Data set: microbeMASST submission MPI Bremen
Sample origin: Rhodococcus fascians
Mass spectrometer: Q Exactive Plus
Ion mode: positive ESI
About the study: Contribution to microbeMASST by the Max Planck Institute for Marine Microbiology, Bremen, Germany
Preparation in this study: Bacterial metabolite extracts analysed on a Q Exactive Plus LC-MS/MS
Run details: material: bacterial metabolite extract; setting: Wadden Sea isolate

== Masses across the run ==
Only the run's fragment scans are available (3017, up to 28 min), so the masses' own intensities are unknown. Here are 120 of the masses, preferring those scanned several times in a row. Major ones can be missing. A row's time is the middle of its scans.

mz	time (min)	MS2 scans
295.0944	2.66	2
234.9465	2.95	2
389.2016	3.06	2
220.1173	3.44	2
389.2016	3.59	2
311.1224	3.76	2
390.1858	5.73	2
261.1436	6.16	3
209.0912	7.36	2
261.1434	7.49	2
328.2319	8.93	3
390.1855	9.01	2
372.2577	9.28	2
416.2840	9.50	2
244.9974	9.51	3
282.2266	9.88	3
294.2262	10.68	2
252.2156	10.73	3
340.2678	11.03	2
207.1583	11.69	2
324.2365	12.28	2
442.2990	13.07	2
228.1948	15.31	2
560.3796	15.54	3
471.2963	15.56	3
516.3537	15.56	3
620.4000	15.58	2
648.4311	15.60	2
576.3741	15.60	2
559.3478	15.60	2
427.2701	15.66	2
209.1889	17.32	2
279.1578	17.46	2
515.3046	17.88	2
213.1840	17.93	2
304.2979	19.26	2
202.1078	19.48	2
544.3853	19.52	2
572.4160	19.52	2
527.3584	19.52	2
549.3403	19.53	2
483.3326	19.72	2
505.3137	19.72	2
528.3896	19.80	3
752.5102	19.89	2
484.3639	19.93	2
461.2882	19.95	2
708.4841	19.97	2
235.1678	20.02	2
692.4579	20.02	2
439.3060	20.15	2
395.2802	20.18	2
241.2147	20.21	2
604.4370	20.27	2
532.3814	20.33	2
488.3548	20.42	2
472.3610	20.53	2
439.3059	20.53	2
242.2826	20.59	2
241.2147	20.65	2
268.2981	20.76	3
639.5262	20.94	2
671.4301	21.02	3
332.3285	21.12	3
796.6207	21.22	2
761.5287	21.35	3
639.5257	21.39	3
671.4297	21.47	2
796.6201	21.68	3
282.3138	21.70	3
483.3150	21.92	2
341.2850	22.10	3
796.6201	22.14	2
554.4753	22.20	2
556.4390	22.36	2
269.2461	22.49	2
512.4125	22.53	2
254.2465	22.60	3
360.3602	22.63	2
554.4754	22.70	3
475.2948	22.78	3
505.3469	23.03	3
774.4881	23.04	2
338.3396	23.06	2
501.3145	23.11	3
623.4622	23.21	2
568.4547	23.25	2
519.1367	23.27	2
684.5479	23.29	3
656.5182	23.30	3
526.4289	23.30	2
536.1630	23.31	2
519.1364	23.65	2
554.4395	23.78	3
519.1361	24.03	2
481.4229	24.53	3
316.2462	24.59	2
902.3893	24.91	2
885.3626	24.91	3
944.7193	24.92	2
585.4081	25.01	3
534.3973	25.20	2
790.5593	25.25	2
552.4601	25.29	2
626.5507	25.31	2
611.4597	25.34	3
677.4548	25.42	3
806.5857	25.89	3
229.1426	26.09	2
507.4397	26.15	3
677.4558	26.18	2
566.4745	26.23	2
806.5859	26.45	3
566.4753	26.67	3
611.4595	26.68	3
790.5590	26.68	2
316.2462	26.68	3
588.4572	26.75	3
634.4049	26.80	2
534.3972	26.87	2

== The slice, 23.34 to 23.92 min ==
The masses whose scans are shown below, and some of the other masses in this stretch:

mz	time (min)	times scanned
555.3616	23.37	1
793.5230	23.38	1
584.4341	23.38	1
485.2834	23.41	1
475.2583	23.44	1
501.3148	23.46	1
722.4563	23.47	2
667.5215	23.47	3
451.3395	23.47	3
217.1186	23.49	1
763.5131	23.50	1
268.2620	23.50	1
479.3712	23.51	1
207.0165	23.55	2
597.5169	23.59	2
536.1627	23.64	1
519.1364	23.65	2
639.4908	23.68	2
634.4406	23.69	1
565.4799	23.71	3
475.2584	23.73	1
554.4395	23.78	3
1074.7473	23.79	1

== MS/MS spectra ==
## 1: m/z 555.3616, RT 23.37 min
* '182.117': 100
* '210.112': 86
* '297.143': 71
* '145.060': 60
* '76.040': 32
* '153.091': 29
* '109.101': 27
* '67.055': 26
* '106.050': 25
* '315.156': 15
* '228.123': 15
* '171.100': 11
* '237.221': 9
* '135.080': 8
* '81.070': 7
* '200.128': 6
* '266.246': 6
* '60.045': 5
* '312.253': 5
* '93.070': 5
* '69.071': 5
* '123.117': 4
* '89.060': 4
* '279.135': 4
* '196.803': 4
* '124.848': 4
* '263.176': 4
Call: C29H51N2O8+; most likely C29H50N2O8 as [M+H]+. No structure assigned.
Peak assignments: 60.045 C2H6NO+; 67.055 C5H7+; 69.071 C5H9+; 76.040 C2H6NO2+; 81.070 C6H9+; 93.070 C7H9+; 106.050 C3H8NO3+; 109.101 C8H13+; 135.080 C9H11O+; 145.060 C5H9N2O3+; 153.091 C9H13O2+; 171.100 C9H15O3+; 182.117 C10H16NO2+; 200.128 C10H18NO3+; 210.112 C11H16NO3+; 228.123 C11H18NO4+; 237.221 C16H29O+; 279.135 C14H19N2O4+; 297.143 C14H21N2O5+; 312.253 C18H34NO3+; 315.156 C14H23N2O6+

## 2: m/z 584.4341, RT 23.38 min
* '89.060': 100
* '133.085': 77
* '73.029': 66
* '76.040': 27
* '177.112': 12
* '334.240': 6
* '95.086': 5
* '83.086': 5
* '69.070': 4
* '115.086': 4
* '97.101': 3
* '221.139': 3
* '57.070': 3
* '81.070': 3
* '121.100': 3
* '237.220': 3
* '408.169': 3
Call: Ion formula C29H62NO10+; adduct and structure open.
Peak assignments: 69.070 C5H9+; 73.029 C3H5O2+; 83.086 C6H11+; 89.060 C4H9O2+; 95.086 C7H11+; 133.085 C6H13O3+; 177.112 C8H17O4+

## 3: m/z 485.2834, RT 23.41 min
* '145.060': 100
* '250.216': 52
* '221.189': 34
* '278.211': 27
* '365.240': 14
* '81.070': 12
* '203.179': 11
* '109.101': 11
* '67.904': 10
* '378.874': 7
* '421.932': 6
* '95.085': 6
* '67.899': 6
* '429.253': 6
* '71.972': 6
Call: Ion formula probably C24H41N2O8+.
Peak assignments: 81.070 C6H9+; 95.085 C7H11+; 109.101 C8H13+; 145.060 C5H9N2O3+; 203.179 C15H23+; 250.216 C16H28NO+; 278.211 C17H28NO2+
Ranked candidates for C24H40N2O8 [M+H]+: Farneside B, CC(C)=CCCC(C)(O)C(O)CCC(C)=CCOCC1OC(N2CCC(=O)NC2=O)C(O)C1O, p=34%; other, p=66%

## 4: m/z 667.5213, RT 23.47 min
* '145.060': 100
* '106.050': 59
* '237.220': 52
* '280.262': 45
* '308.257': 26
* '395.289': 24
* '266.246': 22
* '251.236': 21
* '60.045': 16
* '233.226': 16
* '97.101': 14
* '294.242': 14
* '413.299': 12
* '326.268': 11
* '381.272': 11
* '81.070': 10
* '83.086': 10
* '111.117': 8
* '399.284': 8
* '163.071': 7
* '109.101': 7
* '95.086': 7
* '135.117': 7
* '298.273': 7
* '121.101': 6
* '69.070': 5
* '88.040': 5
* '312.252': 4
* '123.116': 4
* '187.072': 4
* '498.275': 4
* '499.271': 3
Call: C38H71N2O7+; most likely C38H70N2O7 as [M+H]+. No structure assigned. Likely class: Carboxylic acids and derivatives.
Peak assignments: 60.045 C2H6NO+; 69.070 C5H9+; 81.070 C6H9+; 83.086 C6H11+; 88.040 C3H6NO2+; 95.086 C7H11+; 97.101 C7H13+; 106.050 C3H8NO3+; 109.101 C8H13+; 111.117 C8H15+; 121.101 C9H13+; 135.117 C10H15+; 145.060 C5H9N2O3+; 163.071 C5H11N2O4+; 187.072 C7H11N2O4+; 233.226 C17H29+; 237.220 C16H29O+; 251.236 C17H31O+; 266.246 C17H32NO+; 280.262 C18H34NO+; 294.242 C18H32NO2+; 298.273 C18H36NO2+; 308.257 C19H34NO2+; 312.252 C18H34NO3+; 326.268 C19H36NO3+; 395.289 C22H39N2O4+; 399.284 C21H39N2O5+; 413.299 C22H41N2O5+
Ranked candidates for C38H70N2O7 [M+H]+: CCCCCCC=CCCCCCCCC(=O)OC(CCCCCCCC)CCCCCCCC(=O)NCC(=O)NC(CO)C(=O)O, p=11%; CC(C)CCCCCCCCC=CCCC(=O)OC(CCCCCCCCCCCC(C)C)CC(=O)NCC(=O)NC(CO)C(=O)O (in silico), p=3%; other, p=86%

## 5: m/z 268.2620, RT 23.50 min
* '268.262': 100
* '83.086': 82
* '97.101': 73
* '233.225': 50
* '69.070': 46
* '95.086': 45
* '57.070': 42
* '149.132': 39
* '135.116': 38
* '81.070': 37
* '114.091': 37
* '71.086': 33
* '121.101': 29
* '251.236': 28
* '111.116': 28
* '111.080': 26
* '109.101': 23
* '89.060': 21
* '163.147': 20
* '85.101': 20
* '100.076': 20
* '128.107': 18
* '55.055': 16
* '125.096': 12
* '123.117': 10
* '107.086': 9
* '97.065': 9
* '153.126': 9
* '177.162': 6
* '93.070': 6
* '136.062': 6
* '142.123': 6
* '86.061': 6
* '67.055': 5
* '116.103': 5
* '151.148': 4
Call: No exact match. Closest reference: FA 18:1 amide ([M+H]+ 282.2791), shifted by -14.0157 (-CH2). 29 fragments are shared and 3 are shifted. Likely C17H33NO, observed as [M+H]+. Probably one CH2 fewer (demethylated form or lower homolog); the site is not known.
Peak assignments: 55.055 C4H7+; 57.070 C4H9+; 67.055 C5H7+; 69.070 C5H9+; 71.086 C5H11+; 81.070 C6H9+; 83.086 C6H11+; 85.101 C6H13+; 86.061 C4H8NO+; 93.070 C7H9+; 95.086 C7H11+; 97.065 C6H9O+; 97.101 C7H13+; 100.076 C5H10NO+; 107.086 C8H11+; 109.101 C8H13+; 111.080 C7H11O+; 111.116 C8H15+; 114.091 C6H12NO+; 121.101 C9H13+; 125.096 C8H13O+; 128.107 C7H14NO+; 135.116 C10H15+; 142.123 C8H16NO+; 151.148 C11H19+; 233.225 C17H29+ (loss of H2O + NH3); 251.236 C17H31O+ (loss of NH3); 268.262 precursor

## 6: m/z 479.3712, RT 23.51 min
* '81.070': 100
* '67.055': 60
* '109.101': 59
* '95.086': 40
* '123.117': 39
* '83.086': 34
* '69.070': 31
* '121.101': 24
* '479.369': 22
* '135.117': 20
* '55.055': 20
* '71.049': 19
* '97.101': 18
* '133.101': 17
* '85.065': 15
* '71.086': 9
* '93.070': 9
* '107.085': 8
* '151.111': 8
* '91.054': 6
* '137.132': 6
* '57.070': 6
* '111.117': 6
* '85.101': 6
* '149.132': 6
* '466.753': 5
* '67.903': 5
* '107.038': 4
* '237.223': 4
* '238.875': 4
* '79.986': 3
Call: Ion formula C29H51O5+; adduct and structure open.
Peak assignments: 55.055 C4H7+; 57.070 C4H9+; 67.055 C5H7+; 69.070 C5H9+; 71.049 C4H7O+; 71.086 C5H11+; 81.070 C6H9+; 83.086 C6H11+; 85.065 C5H9O+; 85.101 C6H13+; 91.054 C7H7+; 93.070 C7H9+; 95.086 C7H11+; 97.101 C7H13+; 107.085 C8H11+; 109.101 C8H13+; 111.117 C8H15+; 121.101 C9H13+; 133.101 C10H13+; 135.117 C10H15+; 137.132 C10H17+; 149.132 C11H17+; 151.111 C10H15O+; 479.369 precursor

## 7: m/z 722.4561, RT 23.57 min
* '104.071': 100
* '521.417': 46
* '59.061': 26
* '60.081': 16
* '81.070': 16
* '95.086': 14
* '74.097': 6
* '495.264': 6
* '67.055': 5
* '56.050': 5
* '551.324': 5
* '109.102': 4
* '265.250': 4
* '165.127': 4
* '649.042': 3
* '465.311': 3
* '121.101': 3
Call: Small ions: 104.071 C4H10NO2+, 95.086 C7H11+, 81.070 C6H9+, 74.097 C4H12N+, 67.055 C5H7+, 60.081 C3H10N+, 59.061 C2H7N2+.

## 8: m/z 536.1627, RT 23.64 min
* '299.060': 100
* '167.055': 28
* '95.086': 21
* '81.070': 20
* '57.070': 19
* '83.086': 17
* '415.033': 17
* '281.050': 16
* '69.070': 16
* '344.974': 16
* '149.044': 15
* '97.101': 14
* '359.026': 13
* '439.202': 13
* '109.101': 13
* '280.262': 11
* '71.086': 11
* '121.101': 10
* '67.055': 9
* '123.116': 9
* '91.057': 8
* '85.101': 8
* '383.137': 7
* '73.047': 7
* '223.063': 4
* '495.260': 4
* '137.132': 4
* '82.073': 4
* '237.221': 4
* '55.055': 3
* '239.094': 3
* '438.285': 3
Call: Small ions: 149.044 C5H9O5+, 121.101 C9H13+, 109.101 C8H13+, 97.101 C7H13+, 95.086 C7H11+, 85.101 C6H13+, 83.086 C6H11+, 81.070 C6H9+, 71.086 C5H11+, 69.070 C5H9+, 67.055 C5H7+, 57.070 C4H9+.

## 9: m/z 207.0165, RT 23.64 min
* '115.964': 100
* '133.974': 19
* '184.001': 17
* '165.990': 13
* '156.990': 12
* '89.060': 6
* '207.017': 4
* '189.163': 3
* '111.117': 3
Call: Reads as inorganic or metal-containing ion.

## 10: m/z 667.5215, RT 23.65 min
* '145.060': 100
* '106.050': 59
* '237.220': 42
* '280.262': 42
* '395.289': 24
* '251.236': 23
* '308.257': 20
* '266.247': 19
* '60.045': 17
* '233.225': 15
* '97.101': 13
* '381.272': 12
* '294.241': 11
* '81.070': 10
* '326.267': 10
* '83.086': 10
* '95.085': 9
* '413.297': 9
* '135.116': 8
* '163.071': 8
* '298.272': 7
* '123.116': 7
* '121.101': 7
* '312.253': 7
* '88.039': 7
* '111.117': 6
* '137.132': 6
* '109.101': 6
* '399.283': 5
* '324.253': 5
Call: C38H71N2O7+; most likely C38H70N2O7 as [M+H]+. No structure assigned. Likely class: Carboxylic acids and derivatives.
Peak assignments: 60.045 C2H6NO+; 81.070 C6H9+; 83.086 C6H11+; 88.039 C3H6NO2+; 95.085 C7H11+; 97.101 C7H13+; 106.050 C3H8NO3+; 109.101 C8H13+; 111.117 C8H15+; 121.101 C9H13+; 135.116 C10H15+; 137.132 C10H17+; 145.060 C5H9N2O3+; 163.071 C5H11N2O4+; 237.220 C16H29O+; 251.236 C17H31O+; 266.247 C17H32NO+; 280.262 C18H34NO+; 308.257 C19H34NO2+; 312.253 C18H34NO3+; 324.253 C19H34NO3+; 395.289 C22H39N2O4+
Ranked candidates for C38H70N2O7 [M+H]+: CCCCCCC=CCCCCCCCC(=O)OC(CCCCCCCC)CCCCCCCC(=O)NCC(=O)NC(CO)C(=O)O, p=11%; CC(C)CCCCCCCCC=CCCC(=O)OC(CCCCCCCCCCCC(C)C)CC(=O)NCC(=O)NC(CO)C(=O)O (in silico), p=3%; other, p=86%

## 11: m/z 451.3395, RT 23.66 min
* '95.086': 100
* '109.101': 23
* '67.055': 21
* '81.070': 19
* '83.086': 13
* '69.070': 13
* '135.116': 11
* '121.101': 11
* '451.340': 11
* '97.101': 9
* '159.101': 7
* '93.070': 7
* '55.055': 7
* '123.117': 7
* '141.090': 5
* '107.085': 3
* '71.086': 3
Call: Ion formula C27H47O5+; adduct and structure open.
Peak assignments: 55.055 C4H7+; 67.055 C5H7+; 69.070 C5H9+; 81.070 C6H9+; 83.086 C6H11+; 93.070 C7H9+; 95.086 C7H11+; 97.101 C7H13+; 109.101 C8H13+; 121.101 C9H13+; 135.116 C10H15+; 141.090 C8H13O2+; 159.101 C8H15O3+; 451.340 precursor

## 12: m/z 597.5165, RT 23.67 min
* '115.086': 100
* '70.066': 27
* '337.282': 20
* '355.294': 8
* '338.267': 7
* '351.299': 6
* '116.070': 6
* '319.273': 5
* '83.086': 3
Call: C35H69N2O5+; most likely C35H68N2O5 as [M+H]+. No structure assigned. Likely class: Carboxylic acids and derivatives.
Peak assignments: 70.066 C4H8N+; 115.086 C5H11N2O+; 116.070 C5H10NO2+; 319.273 C20H35N2O+; 338.267 C20H36NO3+; 351.299 C21H39N2O2+; 355.294 C20H39N2O3+
Ranked candidates for C35H68N2O5 [M+H]+: CCCCCCCCCCCCC(CC(=O)NC(CCCN)C(=O)O)OC(=O)CCCCCCCCCCCC(C)C (in silico), p=10%; CC(C)CCCCCCCCCCCC(=O)OC(CCCCCCCCCC(C)C)CC(=O)NC(CCCN)C(=O)O (in silico), p=5%; CCCCCCCCCCCCCCC(=O)OC(CCCCCCC)CCCCCCC(=O)NC(CCCN)C(=O)O, p=3%; 5-amino-2-(9-undecanoyloxynonadecanoylamino)pentanoic acid, CCCCCCCCCCC(=O)OC(CCCCCCCCCC)CCCCCCCC(=O)NC(CCCN)C(=O)O, p=3%; other, p=79%

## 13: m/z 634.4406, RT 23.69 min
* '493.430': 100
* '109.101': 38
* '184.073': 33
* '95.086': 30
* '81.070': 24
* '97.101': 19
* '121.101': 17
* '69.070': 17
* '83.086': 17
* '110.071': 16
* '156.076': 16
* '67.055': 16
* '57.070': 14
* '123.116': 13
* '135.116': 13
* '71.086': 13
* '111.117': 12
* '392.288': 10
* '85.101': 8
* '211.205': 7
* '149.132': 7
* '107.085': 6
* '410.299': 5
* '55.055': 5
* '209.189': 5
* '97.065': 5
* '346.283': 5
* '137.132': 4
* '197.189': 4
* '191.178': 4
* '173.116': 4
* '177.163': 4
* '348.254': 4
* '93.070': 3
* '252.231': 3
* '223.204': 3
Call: Ion formula C33H65NO8P+; adduct and structure open. Likely class: Glycerophospholipids.
Peak assignments: 55.055 C4H7+; 57.070 C4H9+; 67.055 C5H7+; 69.070 C5H9+; 71.086 C5H11+; 81.070 C6H9+; 83.086 C6H11+; 85.101 C6H13+; 95.086 C7H11+; 97.065 C6H9O+; 97.101 C7H13+; 107.085 C8H11+; 109.101 C8H13+; 111.117 C8H15+; 121.101 C9H13+; 135.116 C10H15+; 137.132 C10H17+; 149.132 C11H17+; 173.116 C9H17O3+; 184.073 C5H15NO4P+; 197.189 C13H25O+; 209.189 C14H25O+; 211.205 C14H27O+

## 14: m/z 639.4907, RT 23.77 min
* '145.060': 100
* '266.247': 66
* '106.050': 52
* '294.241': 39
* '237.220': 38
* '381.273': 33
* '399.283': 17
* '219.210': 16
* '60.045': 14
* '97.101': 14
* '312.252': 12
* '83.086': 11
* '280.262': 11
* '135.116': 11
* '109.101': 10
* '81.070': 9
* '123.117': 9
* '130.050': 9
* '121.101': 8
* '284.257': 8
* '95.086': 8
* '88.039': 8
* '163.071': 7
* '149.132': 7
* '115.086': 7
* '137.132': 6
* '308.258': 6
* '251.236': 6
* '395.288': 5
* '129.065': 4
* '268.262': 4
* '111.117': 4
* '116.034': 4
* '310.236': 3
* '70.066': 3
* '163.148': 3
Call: C36H67N2O7+; most likely C36H66N2O7 as [M+H]+. No structure assigned. Likely class: Carboxylic acids and derivatives.
Peak assignments: 60.045 C2H6NO+; 81.070 C6H9+; 83.086 C6H11+; 88.039 C3H6NO2+; 95.086 C7H11+; 97.101 C7H13+; 106.050 C3H8NO3+; 109.101 C8H13+; 115.086 C5H11N2O+; 121.101 C9H13+; 129.065 C5H9N2O2+; 130.050 C5H8NO3+; 135.116 C10H15+; 137.132 C10H17+; 145.060 C5H9N2O3+; 149.132 C11H17+; 163.071 C5H11N2O4+; 219.210 C16H27+; 237.220 C16H29O+; 251.236 C17H31O+; 266.247 C17H32NO+; 284.257 C17H34NO2+; 294.241 C18H32NO2+; 308.258 C19H34NO2+; 312.252 C18H34NO3+; 381.273 C21H37N2O4+; 395.288 C22H39N2O4+; 399.283 C21H39N2O5+

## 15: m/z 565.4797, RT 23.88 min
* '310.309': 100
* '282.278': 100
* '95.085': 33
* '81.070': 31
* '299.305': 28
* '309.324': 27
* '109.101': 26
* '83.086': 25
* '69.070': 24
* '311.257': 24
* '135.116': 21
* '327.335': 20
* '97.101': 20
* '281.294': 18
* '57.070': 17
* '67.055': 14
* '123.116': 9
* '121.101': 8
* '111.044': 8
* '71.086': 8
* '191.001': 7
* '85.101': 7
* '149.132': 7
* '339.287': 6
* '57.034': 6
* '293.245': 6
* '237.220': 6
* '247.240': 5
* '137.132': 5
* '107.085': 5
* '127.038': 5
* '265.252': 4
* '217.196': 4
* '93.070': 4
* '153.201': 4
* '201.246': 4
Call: Ion formula C35H65O5+; adduct and structure open. Some main peaks are unassigned, so the spectrum may be mixed.

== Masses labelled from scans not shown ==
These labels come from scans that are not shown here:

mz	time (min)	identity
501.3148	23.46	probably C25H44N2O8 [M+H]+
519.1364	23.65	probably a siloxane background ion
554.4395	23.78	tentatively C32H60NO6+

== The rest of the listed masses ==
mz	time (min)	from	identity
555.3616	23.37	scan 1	probably C29H50N2O8 [M+H]+
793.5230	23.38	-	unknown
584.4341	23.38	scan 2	C29H62NO10+
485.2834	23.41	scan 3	tentatively C24H41N2O8+
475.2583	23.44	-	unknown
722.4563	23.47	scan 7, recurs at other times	unknown (perhaps background, or a peak's tail)
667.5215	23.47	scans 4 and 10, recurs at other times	probably C38H70N2O7 [M+H]+ (perhaps background, or a peak's tail)
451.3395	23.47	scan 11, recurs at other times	C27H47O5+ (perhaps background, or a peak's tail)
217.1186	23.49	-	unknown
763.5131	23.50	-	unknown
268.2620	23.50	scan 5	probably C17H33NO [M+H]+
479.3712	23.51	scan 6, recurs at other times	C29H51O5+ (perhaps background, or a peak's tail)
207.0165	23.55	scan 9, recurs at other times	probably an inorganic or metal-containing ion (perhaps background, or a peak's tail)
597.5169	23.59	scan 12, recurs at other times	probably C35H68N2O5 [M+H]+ (perhaps background, or a peak's tail)
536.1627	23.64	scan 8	unknown
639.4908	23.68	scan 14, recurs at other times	probably C36H66N2O7 [M+H]+ (perhaps background, or a peak's tail)
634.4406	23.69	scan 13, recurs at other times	C33H65NO8P+ (perhaps background, or a peak's tail)
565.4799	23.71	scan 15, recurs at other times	probably C35H65O5+ (the spectrum may be mixed) (perhaps background, or a peak's tail)
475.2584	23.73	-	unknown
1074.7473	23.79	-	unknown